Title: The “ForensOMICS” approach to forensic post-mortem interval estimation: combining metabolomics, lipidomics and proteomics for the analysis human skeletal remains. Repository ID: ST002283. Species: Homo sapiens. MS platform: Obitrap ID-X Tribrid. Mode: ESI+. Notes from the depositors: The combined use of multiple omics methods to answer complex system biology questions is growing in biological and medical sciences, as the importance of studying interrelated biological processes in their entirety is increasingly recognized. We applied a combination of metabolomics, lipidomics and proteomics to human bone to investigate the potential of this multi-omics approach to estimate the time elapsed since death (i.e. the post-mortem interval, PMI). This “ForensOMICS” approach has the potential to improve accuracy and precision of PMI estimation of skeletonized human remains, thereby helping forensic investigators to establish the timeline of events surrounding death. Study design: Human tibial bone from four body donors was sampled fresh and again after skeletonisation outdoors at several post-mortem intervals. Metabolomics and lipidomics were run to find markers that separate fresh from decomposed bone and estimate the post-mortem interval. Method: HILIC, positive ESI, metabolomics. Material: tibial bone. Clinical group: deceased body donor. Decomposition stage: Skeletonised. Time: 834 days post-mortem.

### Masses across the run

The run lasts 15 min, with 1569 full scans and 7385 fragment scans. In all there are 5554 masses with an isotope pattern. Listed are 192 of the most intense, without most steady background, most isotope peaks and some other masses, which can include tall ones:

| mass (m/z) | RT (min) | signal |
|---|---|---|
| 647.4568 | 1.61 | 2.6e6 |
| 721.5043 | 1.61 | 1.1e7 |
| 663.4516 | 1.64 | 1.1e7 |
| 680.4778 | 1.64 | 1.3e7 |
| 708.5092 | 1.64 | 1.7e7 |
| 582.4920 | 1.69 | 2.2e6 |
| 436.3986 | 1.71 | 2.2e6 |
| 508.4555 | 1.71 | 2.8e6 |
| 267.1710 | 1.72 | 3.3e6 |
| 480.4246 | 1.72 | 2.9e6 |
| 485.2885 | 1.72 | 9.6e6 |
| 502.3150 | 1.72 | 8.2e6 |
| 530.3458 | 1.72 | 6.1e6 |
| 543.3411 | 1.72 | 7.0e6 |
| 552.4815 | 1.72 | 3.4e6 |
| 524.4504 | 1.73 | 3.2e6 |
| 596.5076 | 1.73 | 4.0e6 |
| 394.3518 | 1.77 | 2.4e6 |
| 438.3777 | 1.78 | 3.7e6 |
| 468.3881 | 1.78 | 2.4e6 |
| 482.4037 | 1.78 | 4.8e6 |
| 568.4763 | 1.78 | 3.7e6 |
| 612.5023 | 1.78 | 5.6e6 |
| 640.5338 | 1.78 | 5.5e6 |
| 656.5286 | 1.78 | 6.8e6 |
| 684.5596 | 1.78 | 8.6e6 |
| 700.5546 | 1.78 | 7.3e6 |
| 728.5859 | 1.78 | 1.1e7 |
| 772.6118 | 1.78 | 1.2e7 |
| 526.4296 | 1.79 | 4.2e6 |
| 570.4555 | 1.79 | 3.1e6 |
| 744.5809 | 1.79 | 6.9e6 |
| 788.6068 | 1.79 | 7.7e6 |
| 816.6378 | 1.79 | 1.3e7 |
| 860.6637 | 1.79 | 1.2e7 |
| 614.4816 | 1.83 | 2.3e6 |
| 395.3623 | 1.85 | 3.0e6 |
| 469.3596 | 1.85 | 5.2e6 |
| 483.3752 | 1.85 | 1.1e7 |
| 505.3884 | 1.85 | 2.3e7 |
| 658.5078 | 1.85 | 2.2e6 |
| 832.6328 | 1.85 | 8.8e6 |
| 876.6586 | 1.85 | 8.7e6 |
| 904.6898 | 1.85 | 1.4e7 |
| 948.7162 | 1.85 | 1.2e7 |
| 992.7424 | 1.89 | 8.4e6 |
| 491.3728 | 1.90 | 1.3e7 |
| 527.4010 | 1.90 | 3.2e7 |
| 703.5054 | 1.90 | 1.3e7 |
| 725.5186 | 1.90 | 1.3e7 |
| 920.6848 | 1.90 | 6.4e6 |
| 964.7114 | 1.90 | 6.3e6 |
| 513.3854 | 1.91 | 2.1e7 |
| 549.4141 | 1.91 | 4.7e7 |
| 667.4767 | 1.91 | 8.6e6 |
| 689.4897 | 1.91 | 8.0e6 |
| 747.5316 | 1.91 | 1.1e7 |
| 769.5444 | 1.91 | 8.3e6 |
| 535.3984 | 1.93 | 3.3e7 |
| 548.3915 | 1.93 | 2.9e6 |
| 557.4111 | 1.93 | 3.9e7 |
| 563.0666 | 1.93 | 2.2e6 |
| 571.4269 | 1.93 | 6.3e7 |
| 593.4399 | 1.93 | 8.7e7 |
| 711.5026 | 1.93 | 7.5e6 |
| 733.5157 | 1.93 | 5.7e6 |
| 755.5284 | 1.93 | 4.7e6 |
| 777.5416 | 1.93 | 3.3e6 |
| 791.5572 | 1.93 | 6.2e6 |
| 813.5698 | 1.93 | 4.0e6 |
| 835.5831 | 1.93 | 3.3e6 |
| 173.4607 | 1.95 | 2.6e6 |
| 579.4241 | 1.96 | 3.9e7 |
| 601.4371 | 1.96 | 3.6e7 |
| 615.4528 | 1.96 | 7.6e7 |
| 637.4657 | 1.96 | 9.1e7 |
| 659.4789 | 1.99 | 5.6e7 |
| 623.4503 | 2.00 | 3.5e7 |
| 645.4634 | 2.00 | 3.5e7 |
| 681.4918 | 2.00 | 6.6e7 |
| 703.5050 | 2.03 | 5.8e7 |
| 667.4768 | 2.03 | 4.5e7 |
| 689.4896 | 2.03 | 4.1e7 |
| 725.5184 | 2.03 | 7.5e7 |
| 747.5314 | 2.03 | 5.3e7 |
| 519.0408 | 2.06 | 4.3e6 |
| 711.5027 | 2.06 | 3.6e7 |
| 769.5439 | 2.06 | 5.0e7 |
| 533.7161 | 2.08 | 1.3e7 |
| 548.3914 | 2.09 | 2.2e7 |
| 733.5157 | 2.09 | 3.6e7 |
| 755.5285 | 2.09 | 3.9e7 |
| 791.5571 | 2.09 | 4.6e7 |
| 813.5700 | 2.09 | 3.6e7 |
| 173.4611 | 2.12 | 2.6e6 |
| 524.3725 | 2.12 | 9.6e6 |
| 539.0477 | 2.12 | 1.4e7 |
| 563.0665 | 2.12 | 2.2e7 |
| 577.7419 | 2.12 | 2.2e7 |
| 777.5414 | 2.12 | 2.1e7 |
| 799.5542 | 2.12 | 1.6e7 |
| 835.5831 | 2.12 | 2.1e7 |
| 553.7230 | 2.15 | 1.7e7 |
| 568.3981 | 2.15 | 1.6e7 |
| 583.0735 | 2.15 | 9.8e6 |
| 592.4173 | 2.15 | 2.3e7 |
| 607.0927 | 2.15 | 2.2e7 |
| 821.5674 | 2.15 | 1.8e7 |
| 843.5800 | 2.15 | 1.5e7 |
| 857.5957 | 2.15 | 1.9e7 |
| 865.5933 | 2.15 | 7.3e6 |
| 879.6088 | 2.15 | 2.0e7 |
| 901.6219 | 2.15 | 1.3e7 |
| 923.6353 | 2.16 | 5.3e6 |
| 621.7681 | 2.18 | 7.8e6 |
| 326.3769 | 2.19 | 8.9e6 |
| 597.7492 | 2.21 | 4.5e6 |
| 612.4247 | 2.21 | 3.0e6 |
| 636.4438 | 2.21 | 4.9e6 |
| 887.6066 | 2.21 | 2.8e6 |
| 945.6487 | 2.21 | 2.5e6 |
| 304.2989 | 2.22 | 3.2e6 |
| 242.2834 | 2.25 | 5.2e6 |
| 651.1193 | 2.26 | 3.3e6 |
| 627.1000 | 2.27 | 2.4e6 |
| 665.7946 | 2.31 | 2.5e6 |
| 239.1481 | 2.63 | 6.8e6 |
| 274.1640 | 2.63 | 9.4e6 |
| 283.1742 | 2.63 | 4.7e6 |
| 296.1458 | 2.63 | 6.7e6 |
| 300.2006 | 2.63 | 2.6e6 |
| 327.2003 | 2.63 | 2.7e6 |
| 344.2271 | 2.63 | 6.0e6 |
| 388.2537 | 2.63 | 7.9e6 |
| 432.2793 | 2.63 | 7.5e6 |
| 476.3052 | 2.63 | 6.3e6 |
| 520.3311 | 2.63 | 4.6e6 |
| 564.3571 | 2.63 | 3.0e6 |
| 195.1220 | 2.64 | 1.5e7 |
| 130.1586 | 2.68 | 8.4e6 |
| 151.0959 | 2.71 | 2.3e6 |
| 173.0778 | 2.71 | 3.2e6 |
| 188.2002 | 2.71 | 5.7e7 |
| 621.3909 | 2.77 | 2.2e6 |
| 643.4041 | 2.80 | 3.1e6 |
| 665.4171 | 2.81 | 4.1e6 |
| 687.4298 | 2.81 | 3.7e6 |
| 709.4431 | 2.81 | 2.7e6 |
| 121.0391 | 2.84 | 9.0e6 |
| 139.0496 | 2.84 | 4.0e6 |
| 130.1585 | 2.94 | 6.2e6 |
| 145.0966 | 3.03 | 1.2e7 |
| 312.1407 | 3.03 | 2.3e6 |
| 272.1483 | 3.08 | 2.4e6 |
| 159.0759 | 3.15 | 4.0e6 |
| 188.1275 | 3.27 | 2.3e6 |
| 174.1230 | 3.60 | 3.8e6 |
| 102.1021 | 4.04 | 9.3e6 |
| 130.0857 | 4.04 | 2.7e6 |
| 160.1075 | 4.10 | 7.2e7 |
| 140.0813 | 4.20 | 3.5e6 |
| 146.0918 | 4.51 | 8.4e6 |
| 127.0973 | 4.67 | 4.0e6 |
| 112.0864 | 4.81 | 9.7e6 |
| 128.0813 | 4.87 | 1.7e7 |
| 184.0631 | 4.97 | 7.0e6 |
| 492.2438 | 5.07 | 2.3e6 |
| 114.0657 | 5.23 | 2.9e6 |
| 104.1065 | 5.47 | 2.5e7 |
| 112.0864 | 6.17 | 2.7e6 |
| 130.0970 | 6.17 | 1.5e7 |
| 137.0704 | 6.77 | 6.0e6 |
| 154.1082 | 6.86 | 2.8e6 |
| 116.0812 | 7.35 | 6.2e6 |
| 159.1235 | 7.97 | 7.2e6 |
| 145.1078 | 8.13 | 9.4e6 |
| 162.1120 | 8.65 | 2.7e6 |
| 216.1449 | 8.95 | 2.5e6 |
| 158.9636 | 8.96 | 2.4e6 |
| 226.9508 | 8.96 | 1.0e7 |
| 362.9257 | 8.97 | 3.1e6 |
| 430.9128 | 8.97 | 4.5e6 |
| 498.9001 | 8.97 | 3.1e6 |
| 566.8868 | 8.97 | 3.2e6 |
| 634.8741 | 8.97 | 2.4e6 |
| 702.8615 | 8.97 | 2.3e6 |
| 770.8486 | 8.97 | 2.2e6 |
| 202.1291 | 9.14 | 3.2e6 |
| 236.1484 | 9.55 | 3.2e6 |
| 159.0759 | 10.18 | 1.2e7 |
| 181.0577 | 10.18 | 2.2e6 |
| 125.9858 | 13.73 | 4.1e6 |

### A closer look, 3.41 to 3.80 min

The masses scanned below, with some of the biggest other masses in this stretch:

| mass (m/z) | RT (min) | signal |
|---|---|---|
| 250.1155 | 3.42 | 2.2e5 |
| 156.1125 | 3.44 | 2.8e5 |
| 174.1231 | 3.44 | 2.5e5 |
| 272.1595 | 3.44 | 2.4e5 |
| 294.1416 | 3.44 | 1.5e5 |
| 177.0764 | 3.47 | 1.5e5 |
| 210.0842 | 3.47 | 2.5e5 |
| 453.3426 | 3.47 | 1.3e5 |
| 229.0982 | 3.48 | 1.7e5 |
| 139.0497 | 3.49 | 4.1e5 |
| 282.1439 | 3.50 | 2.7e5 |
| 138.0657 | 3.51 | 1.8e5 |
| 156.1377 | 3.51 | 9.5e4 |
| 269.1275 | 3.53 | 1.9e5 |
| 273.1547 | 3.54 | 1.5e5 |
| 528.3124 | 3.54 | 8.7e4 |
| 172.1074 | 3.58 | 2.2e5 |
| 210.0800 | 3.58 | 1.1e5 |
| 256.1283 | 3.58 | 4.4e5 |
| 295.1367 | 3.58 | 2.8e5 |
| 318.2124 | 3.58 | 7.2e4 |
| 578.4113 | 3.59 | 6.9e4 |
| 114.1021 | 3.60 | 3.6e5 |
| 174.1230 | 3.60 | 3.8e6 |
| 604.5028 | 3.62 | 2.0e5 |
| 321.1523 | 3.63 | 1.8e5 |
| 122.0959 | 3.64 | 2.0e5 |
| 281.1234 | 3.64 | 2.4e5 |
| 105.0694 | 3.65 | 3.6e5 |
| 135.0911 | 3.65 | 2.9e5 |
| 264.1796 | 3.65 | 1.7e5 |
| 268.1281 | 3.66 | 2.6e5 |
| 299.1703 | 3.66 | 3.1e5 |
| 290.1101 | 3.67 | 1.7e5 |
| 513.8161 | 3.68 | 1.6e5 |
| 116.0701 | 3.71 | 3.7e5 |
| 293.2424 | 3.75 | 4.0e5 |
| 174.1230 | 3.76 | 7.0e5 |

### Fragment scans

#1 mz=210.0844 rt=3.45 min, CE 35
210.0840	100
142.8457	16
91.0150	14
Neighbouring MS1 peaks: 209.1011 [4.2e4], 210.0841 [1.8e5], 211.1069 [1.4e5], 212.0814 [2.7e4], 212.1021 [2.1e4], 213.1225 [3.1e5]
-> Best ion formula, uncertain: C7H13N3NaO3+. Another ion of the same compound would help confirm this.

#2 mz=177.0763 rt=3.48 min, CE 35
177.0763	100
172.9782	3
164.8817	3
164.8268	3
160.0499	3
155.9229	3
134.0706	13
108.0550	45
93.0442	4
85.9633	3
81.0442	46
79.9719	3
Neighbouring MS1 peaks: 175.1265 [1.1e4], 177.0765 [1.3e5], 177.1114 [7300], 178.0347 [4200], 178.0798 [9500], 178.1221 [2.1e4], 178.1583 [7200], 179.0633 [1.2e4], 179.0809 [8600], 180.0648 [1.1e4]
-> Ion formula C8H9N4O+; adduct and structure open.
Peaks: 81.0442 C4H5N2+ (loss of C4H4N2O) | 93.0442 C5H5N2+ (loss of C3H4N2O) | 108.0550 C5H6N3+ (loss of C3H3NO) | 134.0706 C7H8N3+ (loss of HNCO) | 160.0499 C8H6N3O+ (loss of NH3) | 177.0763 precursor

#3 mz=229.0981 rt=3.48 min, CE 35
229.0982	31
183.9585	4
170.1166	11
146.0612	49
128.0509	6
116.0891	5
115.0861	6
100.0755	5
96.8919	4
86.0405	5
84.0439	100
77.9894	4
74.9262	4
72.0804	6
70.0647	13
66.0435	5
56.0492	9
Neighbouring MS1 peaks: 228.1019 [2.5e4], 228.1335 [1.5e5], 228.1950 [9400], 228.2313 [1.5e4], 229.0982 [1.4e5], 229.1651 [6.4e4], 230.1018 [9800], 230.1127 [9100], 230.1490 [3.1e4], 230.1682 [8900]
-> Unknown.

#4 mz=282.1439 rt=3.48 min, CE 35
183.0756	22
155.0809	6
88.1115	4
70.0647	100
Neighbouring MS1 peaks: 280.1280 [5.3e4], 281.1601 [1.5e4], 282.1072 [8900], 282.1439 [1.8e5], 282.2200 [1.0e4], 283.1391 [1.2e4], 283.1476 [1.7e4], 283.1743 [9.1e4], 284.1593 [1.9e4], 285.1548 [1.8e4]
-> Best ion formula, uncertain: C13H20N3O4+.
Peaks: 70.0647 C4H8N+ | 88.1115 C5H14N+ | 155.0809 C7H11N2O2+ | 183.0756 C8H11N2O3+ (loss of C5H9NO)

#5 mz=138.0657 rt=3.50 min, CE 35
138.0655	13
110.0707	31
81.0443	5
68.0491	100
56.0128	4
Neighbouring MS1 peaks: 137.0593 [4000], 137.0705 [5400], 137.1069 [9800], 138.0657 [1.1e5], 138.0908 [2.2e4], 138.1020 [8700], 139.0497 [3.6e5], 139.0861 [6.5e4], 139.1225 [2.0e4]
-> Ion formula C6H8N3O+; adduct and structure open.
Peaks: 56.0128 C2H2NO+ (loss of C4H6N2) | 68.0491 C4H6N+ (loss of C2H2N2O) | 81.0443 C4H5N2+ (loss of C2H3NO) | 110.0707 C5H8N3+ (loss of CO) | 138.0655 precursor

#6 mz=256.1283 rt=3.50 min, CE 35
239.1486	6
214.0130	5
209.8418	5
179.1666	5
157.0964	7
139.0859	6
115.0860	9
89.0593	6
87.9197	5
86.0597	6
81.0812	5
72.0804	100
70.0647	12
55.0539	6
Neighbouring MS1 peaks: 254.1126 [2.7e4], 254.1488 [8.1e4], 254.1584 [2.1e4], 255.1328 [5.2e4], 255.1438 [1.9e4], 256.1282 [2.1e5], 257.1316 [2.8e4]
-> Best ion formula, uncertain: C11H18N3O4+.
Peaks: 55.0539 C4H7+ | 70.0647 C4H8N+ | 72.0804 C4H10N+ | 86.0597 C4H8NO+ | 89.0593 C4H9O2+ | 115.0860 C5H11N2O+ | 139.0859 C7H11N2O+ | 157.0964 C7H13N2O2+ (loss of C4H5NO2)

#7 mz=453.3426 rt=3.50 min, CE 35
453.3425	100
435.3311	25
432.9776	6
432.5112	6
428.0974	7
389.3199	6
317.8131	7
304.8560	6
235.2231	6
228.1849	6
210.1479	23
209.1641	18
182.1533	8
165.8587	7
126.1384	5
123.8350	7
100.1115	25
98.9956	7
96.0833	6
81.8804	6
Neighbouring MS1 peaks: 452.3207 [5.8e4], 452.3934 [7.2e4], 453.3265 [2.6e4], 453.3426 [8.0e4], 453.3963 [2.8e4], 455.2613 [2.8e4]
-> Ion formula C24H45N4O4+; adduct and structure open. Likely class: Lactams. A better scan would help confirm this.
Peaks: 100.1115 C6H14N+ | 182.1533 C11H20NO+ | 209.1641 C12H21N2O+ | 210.1479 C12H20NO2+ | 435.3311 C24H43N4O3+ (loss of H2O) | 453.3425 precursor

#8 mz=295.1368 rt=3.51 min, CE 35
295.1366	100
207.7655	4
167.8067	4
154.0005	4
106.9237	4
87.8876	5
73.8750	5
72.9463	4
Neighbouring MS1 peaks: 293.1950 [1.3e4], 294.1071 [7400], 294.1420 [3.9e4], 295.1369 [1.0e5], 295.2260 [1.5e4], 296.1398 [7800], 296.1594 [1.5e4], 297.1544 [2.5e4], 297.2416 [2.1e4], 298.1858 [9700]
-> Ion formula C11H20N4NaO4+; adduct and structure open. Another ion of the same compound would help confirm this.

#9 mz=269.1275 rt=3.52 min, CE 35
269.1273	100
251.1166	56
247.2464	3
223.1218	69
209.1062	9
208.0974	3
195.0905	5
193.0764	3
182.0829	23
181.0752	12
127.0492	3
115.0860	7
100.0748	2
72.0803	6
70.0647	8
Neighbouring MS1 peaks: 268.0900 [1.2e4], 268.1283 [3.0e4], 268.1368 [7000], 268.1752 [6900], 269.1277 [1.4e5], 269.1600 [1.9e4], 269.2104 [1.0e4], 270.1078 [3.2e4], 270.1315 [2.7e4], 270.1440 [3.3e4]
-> Ion C16H17N2O2+, likely [M+H]+ of C16H16N2O2; structure open.
Peaks: 70.0647 C4H8N+ | 72.0803 C4H10N+ | 115.0860 C5H11N2O+ | 127.0492 C5H7N2O2+ | 181.0752 C12H9N2+ (loss of C4H8O2) | 182.0829 C12H10N2+• | 195.0905 C13H11N2+ (loss of C3H6O2) | 209.1062 C14H13N2+ (loss of C2H4O2) | 223.1218 C15H15N2+ (loss of CH2O2) | 251.1166 C16H15N2O+ (loss of H2O) | 269.1273 precursor
Ranked candidates for C16H16N2O2 [M+H]+: O=C(O)CCCCc1nccc2c1[nH]c1ccccc12 (in silico): 0.12 | CC(CC(=O)O)Cc1nccc2c1[nH]c1ccccc12 (in silico): 0.06 | not listed: 0.82

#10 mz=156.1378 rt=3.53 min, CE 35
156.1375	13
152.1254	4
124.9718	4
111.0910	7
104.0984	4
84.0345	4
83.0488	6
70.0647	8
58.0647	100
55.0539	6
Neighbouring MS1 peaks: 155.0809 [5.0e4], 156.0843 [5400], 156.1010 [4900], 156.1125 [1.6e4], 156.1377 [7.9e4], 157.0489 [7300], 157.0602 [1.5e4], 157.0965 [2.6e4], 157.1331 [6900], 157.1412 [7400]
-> [M+H]+ of C9H17NO, probably Triacetonamine, CC1(C)CC(=O)CC(C)(C)N1.
Peaks: 55.0539 C4H7+ | 58.0647 C3H8N+ (loss of C6H10O) | 70.0647 C4H8N+ (loss of C5H10O) | 83.0488 C5H7O+ (loss of C4H11N) | 156.1375 precursor
Ranked candidates for C9H17NO [M+H]+: Triacetonamine, CC1(C)CC(=O)CC(C)(C)N1: 0.83 | not listed: 0.17

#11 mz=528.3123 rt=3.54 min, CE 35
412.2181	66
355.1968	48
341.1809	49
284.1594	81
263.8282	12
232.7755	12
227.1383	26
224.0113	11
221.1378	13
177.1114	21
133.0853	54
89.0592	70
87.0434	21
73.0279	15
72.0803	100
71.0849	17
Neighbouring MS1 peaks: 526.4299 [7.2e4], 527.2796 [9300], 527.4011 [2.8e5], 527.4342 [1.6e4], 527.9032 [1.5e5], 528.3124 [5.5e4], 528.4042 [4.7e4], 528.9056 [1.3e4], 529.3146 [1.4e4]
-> No confident match or formula. The spectrum may be mixed.

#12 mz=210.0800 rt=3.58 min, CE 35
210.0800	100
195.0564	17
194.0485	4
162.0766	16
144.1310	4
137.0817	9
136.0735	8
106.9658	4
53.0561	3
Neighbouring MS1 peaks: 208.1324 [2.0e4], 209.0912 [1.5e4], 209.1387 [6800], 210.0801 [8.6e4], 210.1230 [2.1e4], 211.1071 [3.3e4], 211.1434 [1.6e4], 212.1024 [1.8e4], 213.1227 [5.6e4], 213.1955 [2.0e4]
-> Ion C8H12N5S+, likely [M+H]+ of C8H11N5S; structure open. Likely class: Imidazopyrimidines.
Peaks: 136.0735 C6H8N4+• | 137.0817 C6H9N4+ (loss of C2H3NS) | 162.0766 C7H8N5+ (loss of CH4S) | 194.0485 C7H8N5S+ (loss of CH4) | 195.0564 C7H9N5S+• | 210.0800 precursor
Ranked candidates: 3,7-dimethyl-2-methylsulfanylpurin-6-imine, CSc1nc(=N)c2c(ncn2C)n1C as [M+H]+: 0.21 | 7,9-dimethyl-6-methylsulfanylpurin-9-ium-2-amine, CSc1nc(N)nc2c1n(C)c[n+]2C as [M]+: 0.03 | not listed: 0.76

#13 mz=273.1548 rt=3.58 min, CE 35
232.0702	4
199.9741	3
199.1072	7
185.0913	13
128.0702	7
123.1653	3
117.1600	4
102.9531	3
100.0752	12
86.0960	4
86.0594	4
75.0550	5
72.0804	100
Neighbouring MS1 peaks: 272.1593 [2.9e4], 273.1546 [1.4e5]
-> Ion C11H21N4O4+, likely [M+H]+ of C11H20N4O4; structure open.
Peaks: 72.0804 C4H10N+ | 75.0550 C2H7N2O+ | 86.0594 C4H8NO+ | 100.0752 C5H10NO+ | 128.0702 C6H10NO2+ | 185.0913 C8H13N2O3+ (loss of C3H8N2O) | 199.1072 C9H15N2O3+ (loss of C2H6N2O)
Ranked candidates for C11H20N4O4 [M+H]+: CC(NC(=O)C(NC=O)C(C)C)C(=O)NCC(N)=O (in silico): 0.13 | not listed: 0.87

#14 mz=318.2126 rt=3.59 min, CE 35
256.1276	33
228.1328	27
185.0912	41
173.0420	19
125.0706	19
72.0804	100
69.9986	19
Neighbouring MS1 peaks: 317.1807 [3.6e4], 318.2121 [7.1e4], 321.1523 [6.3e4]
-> Unknown.

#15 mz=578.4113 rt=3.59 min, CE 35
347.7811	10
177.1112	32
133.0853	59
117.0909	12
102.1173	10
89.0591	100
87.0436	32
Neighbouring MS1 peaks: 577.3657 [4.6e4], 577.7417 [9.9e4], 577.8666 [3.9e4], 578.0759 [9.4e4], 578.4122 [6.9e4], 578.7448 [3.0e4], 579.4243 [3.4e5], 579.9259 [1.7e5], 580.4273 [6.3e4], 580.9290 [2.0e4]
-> Not annotated. The spectrum may be mixed.

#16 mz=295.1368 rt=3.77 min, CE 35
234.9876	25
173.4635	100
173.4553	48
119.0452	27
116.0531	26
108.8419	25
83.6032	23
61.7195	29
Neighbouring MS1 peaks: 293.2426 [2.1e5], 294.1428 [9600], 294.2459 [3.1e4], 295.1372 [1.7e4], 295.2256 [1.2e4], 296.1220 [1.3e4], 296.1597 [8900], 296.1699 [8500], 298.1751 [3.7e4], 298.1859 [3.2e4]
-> Best ion formula, uncertain: C11H20N4NaO4+. Another ion of the same compound would help confirm this. Much of the strong signal is not assigned to this ion.

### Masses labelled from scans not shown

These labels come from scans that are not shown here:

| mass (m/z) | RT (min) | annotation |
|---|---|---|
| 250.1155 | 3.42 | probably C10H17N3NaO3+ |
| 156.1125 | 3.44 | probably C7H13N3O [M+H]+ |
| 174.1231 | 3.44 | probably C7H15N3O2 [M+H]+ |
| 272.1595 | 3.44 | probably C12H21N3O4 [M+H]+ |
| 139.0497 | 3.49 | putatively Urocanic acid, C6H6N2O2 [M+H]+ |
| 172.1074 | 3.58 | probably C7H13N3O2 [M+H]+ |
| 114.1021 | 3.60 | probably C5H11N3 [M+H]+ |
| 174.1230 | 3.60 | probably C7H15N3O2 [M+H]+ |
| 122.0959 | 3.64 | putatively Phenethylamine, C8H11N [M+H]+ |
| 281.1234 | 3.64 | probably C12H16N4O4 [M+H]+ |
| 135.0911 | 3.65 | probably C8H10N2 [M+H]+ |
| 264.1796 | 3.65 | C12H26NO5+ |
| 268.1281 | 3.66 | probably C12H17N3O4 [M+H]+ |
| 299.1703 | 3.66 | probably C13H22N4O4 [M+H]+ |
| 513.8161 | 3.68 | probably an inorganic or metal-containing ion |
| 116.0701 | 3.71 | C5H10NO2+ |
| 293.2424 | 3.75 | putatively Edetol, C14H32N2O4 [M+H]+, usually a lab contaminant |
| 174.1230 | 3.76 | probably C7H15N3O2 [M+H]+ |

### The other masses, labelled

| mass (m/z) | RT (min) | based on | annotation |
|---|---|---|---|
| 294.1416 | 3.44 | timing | probably [M+Na]+ of the molecule that gives 272.1595 (C12H21N3O4) |
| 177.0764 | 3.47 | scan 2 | C8H9N4O+ |
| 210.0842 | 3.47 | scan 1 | tentatively C7H13N3NaO3+ |
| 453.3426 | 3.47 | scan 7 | probably C24H45N4O4+ |
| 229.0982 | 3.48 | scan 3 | unassigned |
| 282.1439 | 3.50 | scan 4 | tentatively C13H20N3O4+ |
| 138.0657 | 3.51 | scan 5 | C6H8N3O+ |
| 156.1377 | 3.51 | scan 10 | likely Triacetonamine, C9H17NO [M+H]+, usually a lab contaminant |
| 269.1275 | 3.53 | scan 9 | probably C16H16N2O2 [M+H]+ |
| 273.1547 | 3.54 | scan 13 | probably C11H20N4O4 [M+H]+ |
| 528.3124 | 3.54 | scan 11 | unassigned |
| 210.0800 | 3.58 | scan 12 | probably C8H11N5S [M+H]+ |
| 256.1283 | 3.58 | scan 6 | tentatively C11H18N3O4+ |
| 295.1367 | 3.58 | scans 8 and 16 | probably C11H20N4NaO4+ |
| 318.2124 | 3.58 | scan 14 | unassigned |
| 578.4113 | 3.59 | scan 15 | unassigned |
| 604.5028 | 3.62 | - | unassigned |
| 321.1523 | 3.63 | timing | probably [M+Na]+ of the molecule that gives 299.1703 (C13H22N4O4) |
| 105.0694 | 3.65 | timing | probably [M+H-NH3]+ of the molecule that gives 122.0959 (putatively Phenethylamine) |
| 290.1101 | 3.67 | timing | probably [M+Na]+ of the molecule that gives 268.1281 (C12H17N3O4) |

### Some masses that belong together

- At 3.44 min, 2 masses probably come from one molecule, C12H21N3O4: 272.1595 [M+H]+ and 294.1416 [M+Na]+.
- At 3.64 min, 2 masses probably come from one molecule, putatively Phenethylamine (C8H11N): 122.0959 [M+H]+ and 105.0694 [M+H-NH3]+.
- At 3.66 min, 2 masses probably come from one molecule, C13H22N4O4: 299.1703 [M+H]+ and 321.1523 [M+Na]+.
- At 3.66 min, 2 masses probably come from one molecule, C12H17N3O4: 268.1281 [M+H]+ and 290.1101 [M+Na]+.